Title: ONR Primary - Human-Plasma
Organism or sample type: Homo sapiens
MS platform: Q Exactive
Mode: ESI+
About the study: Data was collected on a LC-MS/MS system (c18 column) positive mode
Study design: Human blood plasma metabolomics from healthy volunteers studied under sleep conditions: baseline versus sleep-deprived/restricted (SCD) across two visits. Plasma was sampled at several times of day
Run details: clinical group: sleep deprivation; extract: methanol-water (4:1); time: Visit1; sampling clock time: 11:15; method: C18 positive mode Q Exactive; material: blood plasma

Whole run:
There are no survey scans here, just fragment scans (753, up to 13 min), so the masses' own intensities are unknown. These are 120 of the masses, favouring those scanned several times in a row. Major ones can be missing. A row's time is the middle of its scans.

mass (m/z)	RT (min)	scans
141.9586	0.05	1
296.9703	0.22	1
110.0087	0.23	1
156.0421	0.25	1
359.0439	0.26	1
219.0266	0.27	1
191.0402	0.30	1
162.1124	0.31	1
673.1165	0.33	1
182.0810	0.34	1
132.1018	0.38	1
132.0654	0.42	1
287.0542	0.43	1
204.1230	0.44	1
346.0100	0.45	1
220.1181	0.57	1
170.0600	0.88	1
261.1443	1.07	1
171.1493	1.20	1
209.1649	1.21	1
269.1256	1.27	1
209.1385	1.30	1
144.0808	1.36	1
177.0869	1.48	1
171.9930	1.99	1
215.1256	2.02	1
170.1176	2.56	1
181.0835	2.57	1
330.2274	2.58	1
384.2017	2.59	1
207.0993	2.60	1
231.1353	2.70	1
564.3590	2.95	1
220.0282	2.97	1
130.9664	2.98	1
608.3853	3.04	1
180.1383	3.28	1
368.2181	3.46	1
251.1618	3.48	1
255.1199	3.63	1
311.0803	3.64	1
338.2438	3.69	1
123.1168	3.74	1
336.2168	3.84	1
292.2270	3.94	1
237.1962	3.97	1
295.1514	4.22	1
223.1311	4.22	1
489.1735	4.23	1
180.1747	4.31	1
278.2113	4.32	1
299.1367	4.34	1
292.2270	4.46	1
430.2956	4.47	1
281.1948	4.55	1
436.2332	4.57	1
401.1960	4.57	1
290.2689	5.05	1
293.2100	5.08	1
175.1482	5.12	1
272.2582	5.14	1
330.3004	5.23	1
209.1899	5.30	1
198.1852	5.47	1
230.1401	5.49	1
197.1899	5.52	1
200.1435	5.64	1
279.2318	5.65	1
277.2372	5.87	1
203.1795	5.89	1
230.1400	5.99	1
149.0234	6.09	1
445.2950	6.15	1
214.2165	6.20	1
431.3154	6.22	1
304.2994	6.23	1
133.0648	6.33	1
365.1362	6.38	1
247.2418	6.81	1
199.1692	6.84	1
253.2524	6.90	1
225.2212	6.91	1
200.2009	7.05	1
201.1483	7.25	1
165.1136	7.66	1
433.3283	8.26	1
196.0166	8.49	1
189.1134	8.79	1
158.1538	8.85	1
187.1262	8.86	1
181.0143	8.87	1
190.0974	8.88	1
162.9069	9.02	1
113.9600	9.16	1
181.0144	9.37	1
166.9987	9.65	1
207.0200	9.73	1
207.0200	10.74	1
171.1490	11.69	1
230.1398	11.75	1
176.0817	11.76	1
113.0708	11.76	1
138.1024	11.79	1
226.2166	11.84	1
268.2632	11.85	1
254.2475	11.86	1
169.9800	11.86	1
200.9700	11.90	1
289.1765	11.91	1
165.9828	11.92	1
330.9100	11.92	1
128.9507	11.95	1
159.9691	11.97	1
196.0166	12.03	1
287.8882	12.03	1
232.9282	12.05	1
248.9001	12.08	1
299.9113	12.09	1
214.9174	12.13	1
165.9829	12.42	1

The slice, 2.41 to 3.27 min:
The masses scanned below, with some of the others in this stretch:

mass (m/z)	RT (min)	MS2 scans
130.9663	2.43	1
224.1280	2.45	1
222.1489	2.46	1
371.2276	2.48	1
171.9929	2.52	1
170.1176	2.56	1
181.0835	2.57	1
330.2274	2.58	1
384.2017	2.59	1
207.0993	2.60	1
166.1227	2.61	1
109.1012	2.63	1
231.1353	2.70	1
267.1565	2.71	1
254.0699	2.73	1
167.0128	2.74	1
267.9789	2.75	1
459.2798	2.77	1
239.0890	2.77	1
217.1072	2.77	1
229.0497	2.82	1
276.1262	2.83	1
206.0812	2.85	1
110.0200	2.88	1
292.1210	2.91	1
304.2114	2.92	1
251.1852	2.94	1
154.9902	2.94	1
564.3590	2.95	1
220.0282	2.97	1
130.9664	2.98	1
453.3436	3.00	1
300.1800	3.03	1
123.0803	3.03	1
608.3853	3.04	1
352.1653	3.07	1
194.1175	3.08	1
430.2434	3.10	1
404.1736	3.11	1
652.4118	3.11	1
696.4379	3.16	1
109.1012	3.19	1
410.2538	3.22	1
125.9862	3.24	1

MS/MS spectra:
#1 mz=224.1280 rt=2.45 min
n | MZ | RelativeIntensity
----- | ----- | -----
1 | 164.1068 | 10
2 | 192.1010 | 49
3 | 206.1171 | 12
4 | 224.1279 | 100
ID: Ion formula C12H18NO3+; adduct and structure open.
Peak assignments:
164.1068 C10H14NO+ (loss of C2H4O2)
192.1010 C11H14NO2+ (loss of CH4O)
206.1171 C12H16NO2+ (loss of H2O)
224.1279 C12H18NO3+ precursor

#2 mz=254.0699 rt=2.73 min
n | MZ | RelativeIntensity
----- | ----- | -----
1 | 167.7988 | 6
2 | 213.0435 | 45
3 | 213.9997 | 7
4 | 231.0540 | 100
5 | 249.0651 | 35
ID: Reads as metal adduct ion.

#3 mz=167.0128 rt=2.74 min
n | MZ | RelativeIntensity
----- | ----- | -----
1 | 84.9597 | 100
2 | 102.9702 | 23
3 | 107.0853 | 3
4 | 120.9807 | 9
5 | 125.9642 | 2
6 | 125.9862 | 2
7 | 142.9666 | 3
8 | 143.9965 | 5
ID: Reads as inorganic or metal-containing ion.

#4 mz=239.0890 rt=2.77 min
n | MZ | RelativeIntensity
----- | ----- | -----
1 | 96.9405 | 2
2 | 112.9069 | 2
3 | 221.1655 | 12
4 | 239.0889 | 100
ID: Best ion formula, uncertain: C10H16NaO5+. Another ion of the same compound would help confirm this.

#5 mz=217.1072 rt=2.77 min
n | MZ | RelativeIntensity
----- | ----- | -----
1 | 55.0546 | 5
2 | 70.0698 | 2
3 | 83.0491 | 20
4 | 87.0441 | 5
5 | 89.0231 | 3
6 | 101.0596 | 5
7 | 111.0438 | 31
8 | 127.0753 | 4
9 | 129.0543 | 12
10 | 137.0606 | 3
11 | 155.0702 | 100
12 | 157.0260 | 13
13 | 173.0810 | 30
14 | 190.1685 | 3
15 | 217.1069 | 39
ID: C10H17O5+; most likely C10H16O5 as [M+H]+. No structure assigned.
Peak assignments:
55.0546 C4H7+
83.0491 C5H7O+
87.0441 C4H7O2+
101.0596 C5H9O2+
111.0438 C6H7O2+
127.0753 C7H11O2+ (loss of C3H6O3)
129.0543 C6H9O3+ (loss of C4H8O2)
155.0702 C8H11O3+ (loss of C2H6O2)
173.0810 C8H13O4+ (loss of C2H4O)
217.1069 C10H17O5+ precursor

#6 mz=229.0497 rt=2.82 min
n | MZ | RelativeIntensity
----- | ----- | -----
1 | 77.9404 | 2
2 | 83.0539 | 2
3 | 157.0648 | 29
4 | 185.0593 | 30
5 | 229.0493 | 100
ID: C13H9O4+; most likely C13H8O4 as [M+H]+. No structure assigned.
Structure candidates for C13H8O4 [M+H]+, most likely first:
Urolithin, O=c1oc2cc(O)ccc2c2ccc(O)cc12 0.38
benzo[f][2]benzofuran-4-yl hydrogen carbonate, O=C(O)Oc1c2ccccc2cc2cocc12 0.03
other 0.59
Peak assignments:
157.0648 C11H9O+ (loss of C2O3)
185.0593 C12H9O2+ (loss of CO2)
229.0493 C13H9O4+ precursor

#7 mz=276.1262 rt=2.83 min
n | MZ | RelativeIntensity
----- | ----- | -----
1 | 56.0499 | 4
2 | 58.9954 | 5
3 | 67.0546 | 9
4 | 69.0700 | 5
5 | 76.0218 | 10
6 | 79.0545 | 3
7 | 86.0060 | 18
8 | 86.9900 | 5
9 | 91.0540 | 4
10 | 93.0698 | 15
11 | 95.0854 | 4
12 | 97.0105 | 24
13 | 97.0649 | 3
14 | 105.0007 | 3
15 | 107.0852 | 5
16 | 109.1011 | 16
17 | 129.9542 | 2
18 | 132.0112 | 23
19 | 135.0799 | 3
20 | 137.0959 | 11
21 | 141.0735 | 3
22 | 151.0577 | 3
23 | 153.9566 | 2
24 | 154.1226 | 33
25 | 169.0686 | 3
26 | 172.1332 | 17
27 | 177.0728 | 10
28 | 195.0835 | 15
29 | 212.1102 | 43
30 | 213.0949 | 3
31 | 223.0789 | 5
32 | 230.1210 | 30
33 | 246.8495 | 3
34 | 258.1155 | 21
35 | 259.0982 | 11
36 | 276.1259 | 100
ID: [M+H]+ of C12H21NO4S; best candidate, uncertain: 2-(7-carboxyheptyl)-1,3-thiazolidine-4-carboxylic acid, O=C(O)CCCCCCCC1NC(C(=O)O)CS1. Likely class: Carboxylic acids and derivatives.
Structure candidates for C12H21NO4S [M+H]+, most likely first:
2-(7-carboxyheptyl)-1,3-thiazolidine-4-carboxylic acid, O=C(O)CCCCCCCC1NC(C(=O)O)CS1 0.68
other 0.32
Peak assignments:
56.0499 C3H6N+
58.9954 C2H3S+
67.0546 C5H7+
69.0700 C5H9+
76.0218 C2H6NS+
79.0545 C6H7+
86.0060 C3H4NS+
86.9900 C3H3OS+
91.0540 C7H7+
93.0698 C7H9+
95.0854 C7H11+
97.0105 C5H5S+
97.0649 C6H9O+
105.0007 C3H5O2S+
107.0852 C8H11+
109.1011 C8H13+
132.0112 C4H6NO2S+
135.0799 C9H11O+
137.0959 C9H13O+
141.0735 C8H13S+
151.0577 C9H11S+
154.1226 C9H16NO+
169.0686 C9H13OS+
172.1332 C9H18NO2+
177.0728 C11H13S+
195.0835 C11H15OS+
212.1102 C11H18NOS+ (loss of CH2O2 + H2O)
213.0949 C11H17O2S+ (loss of CH5NO2)
223.0789 C12H15O2S+ (loss of 2 H2O + NH3)
230.1210 C11H20NO2S+ (loss of CH2O2)
258.1155 C12H20NO3S+ (loss of H2O)
276.1259 C12H22NO4S+ precursor

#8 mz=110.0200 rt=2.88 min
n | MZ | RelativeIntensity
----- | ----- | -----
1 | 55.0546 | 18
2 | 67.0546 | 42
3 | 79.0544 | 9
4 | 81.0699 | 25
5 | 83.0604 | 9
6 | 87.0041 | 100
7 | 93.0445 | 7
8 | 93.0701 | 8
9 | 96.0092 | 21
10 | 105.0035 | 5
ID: Formula: undetermined. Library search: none.

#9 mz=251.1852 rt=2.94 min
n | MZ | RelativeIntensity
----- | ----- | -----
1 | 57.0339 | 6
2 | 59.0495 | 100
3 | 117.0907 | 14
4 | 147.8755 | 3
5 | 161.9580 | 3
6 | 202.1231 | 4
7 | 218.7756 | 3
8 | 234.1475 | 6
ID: [M+H]+ of C12H26O5; best candidate, uncertain: Tetrapropylene glycol, CC(O)COC(C)COC(C)COC(C)CO. Likely class: Organooxygen compounds.
Structure candidates for C12H26O5 [M+H]+, most likely first:
Tetrapropylene glycol, CC(O)COC(C)COC(C)COC(C)CO 0.52
CC(O)COCC(C)OC(C)COCC(C)O 0.07
1-[2-[2-(2-hydroxypropoxy)propoxy]propoxy]propan-2-ol, CC(O)COCC(C)OCC(C)OCC(C)O 0.06
3-[3-[3-(3-hydroxypropoxy)propoxy]propoxy]propan-1-ol, OCCCOCCCOCCCOCCCO 0.04
other 0.31
Peak assignments:
57.0339 C3H5O+
59.0495 C3H7O+
117.0907 C6H13O2+

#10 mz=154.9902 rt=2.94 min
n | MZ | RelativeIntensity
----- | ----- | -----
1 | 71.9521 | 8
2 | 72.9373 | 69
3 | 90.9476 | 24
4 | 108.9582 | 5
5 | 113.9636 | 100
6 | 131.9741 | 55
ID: Reads as inorganic or metal-containing ion.

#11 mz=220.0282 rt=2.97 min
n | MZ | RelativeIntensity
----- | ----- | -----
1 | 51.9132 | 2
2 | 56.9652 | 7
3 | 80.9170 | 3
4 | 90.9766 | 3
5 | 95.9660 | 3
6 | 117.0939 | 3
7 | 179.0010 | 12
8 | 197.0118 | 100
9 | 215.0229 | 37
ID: Reads as metal adduct ion.

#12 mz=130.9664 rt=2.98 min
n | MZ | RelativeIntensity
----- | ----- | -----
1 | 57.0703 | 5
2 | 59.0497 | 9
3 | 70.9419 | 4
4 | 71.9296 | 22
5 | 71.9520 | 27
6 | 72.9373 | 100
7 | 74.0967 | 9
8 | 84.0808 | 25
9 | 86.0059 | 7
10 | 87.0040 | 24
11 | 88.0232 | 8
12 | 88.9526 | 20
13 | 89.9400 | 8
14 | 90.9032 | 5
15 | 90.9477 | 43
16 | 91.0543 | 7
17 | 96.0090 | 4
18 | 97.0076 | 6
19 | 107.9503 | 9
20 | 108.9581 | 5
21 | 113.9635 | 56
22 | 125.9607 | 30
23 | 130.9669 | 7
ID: Reads as inorganic or metal-containing ion.

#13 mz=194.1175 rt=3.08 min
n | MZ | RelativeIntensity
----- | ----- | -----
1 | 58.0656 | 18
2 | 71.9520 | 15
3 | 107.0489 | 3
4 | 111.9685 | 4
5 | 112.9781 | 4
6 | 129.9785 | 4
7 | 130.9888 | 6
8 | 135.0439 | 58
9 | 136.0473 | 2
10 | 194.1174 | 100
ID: C11H16NO2+; most likely C11H16NO2 as [M]+. No structure assigned.
Structure candidates for C11H16NO2 [M]+, most likely first:
(4-carboxyphenyl)methyl-trimethylazanium, C[N+](C)(C)Cc1ccc(C(=O)O)cc1 0.48
(3-carboxyphenyl)methyl-trimethylazanium, C[N+](C)(C)Cc1cccc(C(=O)O)c1 0.03
other 0.49
Peak assignments:
58.0656 C3H8N+
107.0489 C7H7O+ (loss of C4H9NO)
135.0439 C8H7O2+ (loss of C3H9N)
194.1174 C11H16NO2+ precursor

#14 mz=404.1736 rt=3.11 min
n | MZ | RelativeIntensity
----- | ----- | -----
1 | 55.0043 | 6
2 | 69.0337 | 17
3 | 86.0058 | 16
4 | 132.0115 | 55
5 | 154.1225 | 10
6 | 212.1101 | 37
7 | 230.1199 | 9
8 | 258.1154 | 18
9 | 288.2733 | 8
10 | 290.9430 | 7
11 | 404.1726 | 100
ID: Mass differences fit C6H10O4 to 258.1154. Candidate ion formulas, none certain: C18H30NO7S+ 0.51. Assuming C18H30NO7S+: assigned product ions: 258.1154 C12H20NO3S+, 230.1199 C11H20NO2S+, 212.1101 C11H18NOS+, 154.1225 C9H16NO+, 69.0337 C4H5O+. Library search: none.

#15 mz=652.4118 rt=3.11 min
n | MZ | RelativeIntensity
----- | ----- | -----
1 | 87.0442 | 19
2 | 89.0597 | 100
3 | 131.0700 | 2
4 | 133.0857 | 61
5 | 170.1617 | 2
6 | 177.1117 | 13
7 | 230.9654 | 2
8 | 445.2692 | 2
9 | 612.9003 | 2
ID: Likely HO-PEG14-OH, OCCOCCOCCOCCOCCOCCOCCOCCOCCOCCOCCOCCOCCOCCO (C28H58O15, [M+NH4]+). Likely class: Organooxygen compounds.
Structure candidates for C28H58O15 [M+NH4]+, most likely first:
HO-PEG14-OH, OCCOCCOCCOCCOCCOCCOCCOCCOCCOCCOCCOCCOCCOCCO 0.86
other 0.14
Peak assignments:
87.0442 C4H7O2+
89.0597 C4H9O2+ (piece *CCOCCO)
133.0857 C6H13O3+ (piece *CCOCCOCCO)
177.1117 C8H17O4+ (piece *CCOCCOCCOCCO)

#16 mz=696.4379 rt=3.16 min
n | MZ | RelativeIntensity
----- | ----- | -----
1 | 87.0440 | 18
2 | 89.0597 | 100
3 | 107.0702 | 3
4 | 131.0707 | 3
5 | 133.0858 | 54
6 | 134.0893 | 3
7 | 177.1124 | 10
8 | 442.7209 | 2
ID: Likely HO-PEG15-OH, OCCOCCOCCOCCOCCOCCOCCOCCOCCOCCOCCOCCOCCOCCOCCO (C30H62O16, [M+NH4]+). Likely class: Organooxygen compounds.
Structure candidates for C30H62O16 [M+NH4]+, most likely first:
HO-PEG15-OH, OCCOCCOCCOCCOCCOCCOCCOCCOCCOCCOCCOCCOCCOCCOCCO 0.89
other 0.11
Peak assignments:
87.0440 C4H7O2+
89.0597 C4H9O2+ (piece *CCOCCO)
133.0858 C6H13O3+ (piece *CCOCCOCCO)
177.1124 C8H17O4+ (piece *CCOCCOCCOCCO)

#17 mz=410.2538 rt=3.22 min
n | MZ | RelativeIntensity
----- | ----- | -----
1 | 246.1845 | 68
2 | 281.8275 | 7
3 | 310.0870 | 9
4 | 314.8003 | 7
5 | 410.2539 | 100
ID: Best ion formula, uncertain: C22H36NO6+.
Peak assignments:
246.1845 C16H24NO+
410.2539 C22H36NO6+ precursor

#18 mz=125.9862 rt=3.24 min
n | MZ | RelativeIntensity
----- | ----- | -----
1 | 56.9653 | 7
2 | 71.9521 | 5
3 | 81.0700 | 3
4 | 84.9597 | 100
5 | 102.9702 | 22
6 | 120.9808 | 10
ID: Reads as calcium adduct ion (CaC3H4NO2+).

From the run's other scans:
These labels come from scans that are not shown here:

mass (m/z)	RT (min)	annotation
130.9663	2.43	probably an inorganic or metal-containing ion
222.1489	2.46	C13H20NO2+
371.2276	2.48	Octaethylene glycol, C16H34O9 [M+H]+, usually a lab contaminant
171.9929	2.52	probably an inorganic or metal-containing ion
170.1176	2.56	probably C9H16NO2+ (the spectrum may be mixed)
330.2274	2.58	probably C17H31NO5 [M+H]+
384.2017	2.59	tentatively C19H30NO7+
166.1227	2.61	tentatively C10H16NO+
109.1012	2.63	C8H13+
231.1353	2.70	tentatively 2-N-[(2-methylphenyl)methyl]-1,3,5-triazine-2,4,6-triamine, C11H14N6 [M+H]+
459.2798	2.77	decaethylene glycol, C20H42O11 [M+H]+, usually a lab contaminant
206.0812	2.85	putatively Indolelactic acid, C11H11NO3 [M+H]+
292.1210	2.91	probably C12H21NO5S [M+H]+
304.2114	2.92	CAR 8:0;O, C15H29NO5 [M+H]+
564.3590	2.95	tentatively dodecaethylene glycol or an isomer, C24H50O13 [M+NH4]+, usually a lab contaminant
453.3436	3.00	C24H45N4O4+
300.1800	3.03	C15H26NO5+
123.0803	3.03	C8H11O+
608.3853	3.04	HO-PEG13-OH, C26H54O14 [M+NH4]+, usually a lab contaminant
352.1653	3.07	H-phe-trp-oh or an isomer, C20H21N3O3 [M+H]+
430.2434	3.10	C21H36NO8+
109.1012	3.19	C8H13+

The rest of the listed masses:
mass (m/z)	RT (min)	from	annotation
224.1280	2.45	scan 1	C12H18NO3+
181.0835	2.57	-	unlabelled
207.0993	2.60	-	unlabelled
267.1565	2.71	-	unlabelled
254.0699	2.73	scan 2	probably a metal adduct ion
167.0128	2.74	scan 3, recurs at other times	probably an inorganic or metal-containing ion (perhaps background, or a peak's tail)
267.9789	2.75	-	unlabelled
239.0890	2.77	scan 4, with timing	probably [M+Na]+ of the molecule that gives 217.1072 (C10H16O5)
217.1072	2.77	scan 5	probably C10H16O5 [M+H]+
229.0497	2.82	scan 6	probably C13H8O4 [M+H]+
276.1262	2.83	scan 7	tentatively 2-(7-carboxyheptyl)-1,3-thiazolidine-4-carboxylic acid, C12H21NO4S [M+H]+
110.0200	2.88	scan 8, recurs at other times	unlabelled (perhaps background, or a peak's tail)
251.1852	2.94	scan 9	tentatively Tetrapropylene glycol, C12H26O5 [M+H]+, usually a lab contaminant
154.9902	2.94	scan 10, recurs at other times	probably an inorganic or metal-containing ion (perhaps background, or a peak's tail)
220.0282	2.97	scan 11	probably a metal adduct ion
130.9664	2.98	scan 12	probably an inorganic or metal-containing ion
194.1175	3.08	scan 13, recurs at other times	probably C11H16NO2 [M]+ (perhaps background, or a peak's tail)
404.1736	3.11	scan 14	unlabelled
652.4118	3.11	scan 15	likely HO-PEG14-OH, C28H58O15 [M+NH4]+, usually a lab contaminant
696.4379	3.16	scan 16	likely HO-PEG15-OH, C30H62O16 [M+NH4]+, usually a lab contaminant
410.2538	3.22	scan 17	tentatively C22H36NO6+
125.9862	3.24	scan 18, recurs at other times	probably a calcium adduct ion (perhaps background, or a peak's tail)

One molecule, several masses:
- At 2.77 min, 2 masses probably come from one molecule, C10H16O5: 217.1072 [M+H]+ and 239.0890 [M+Na]+.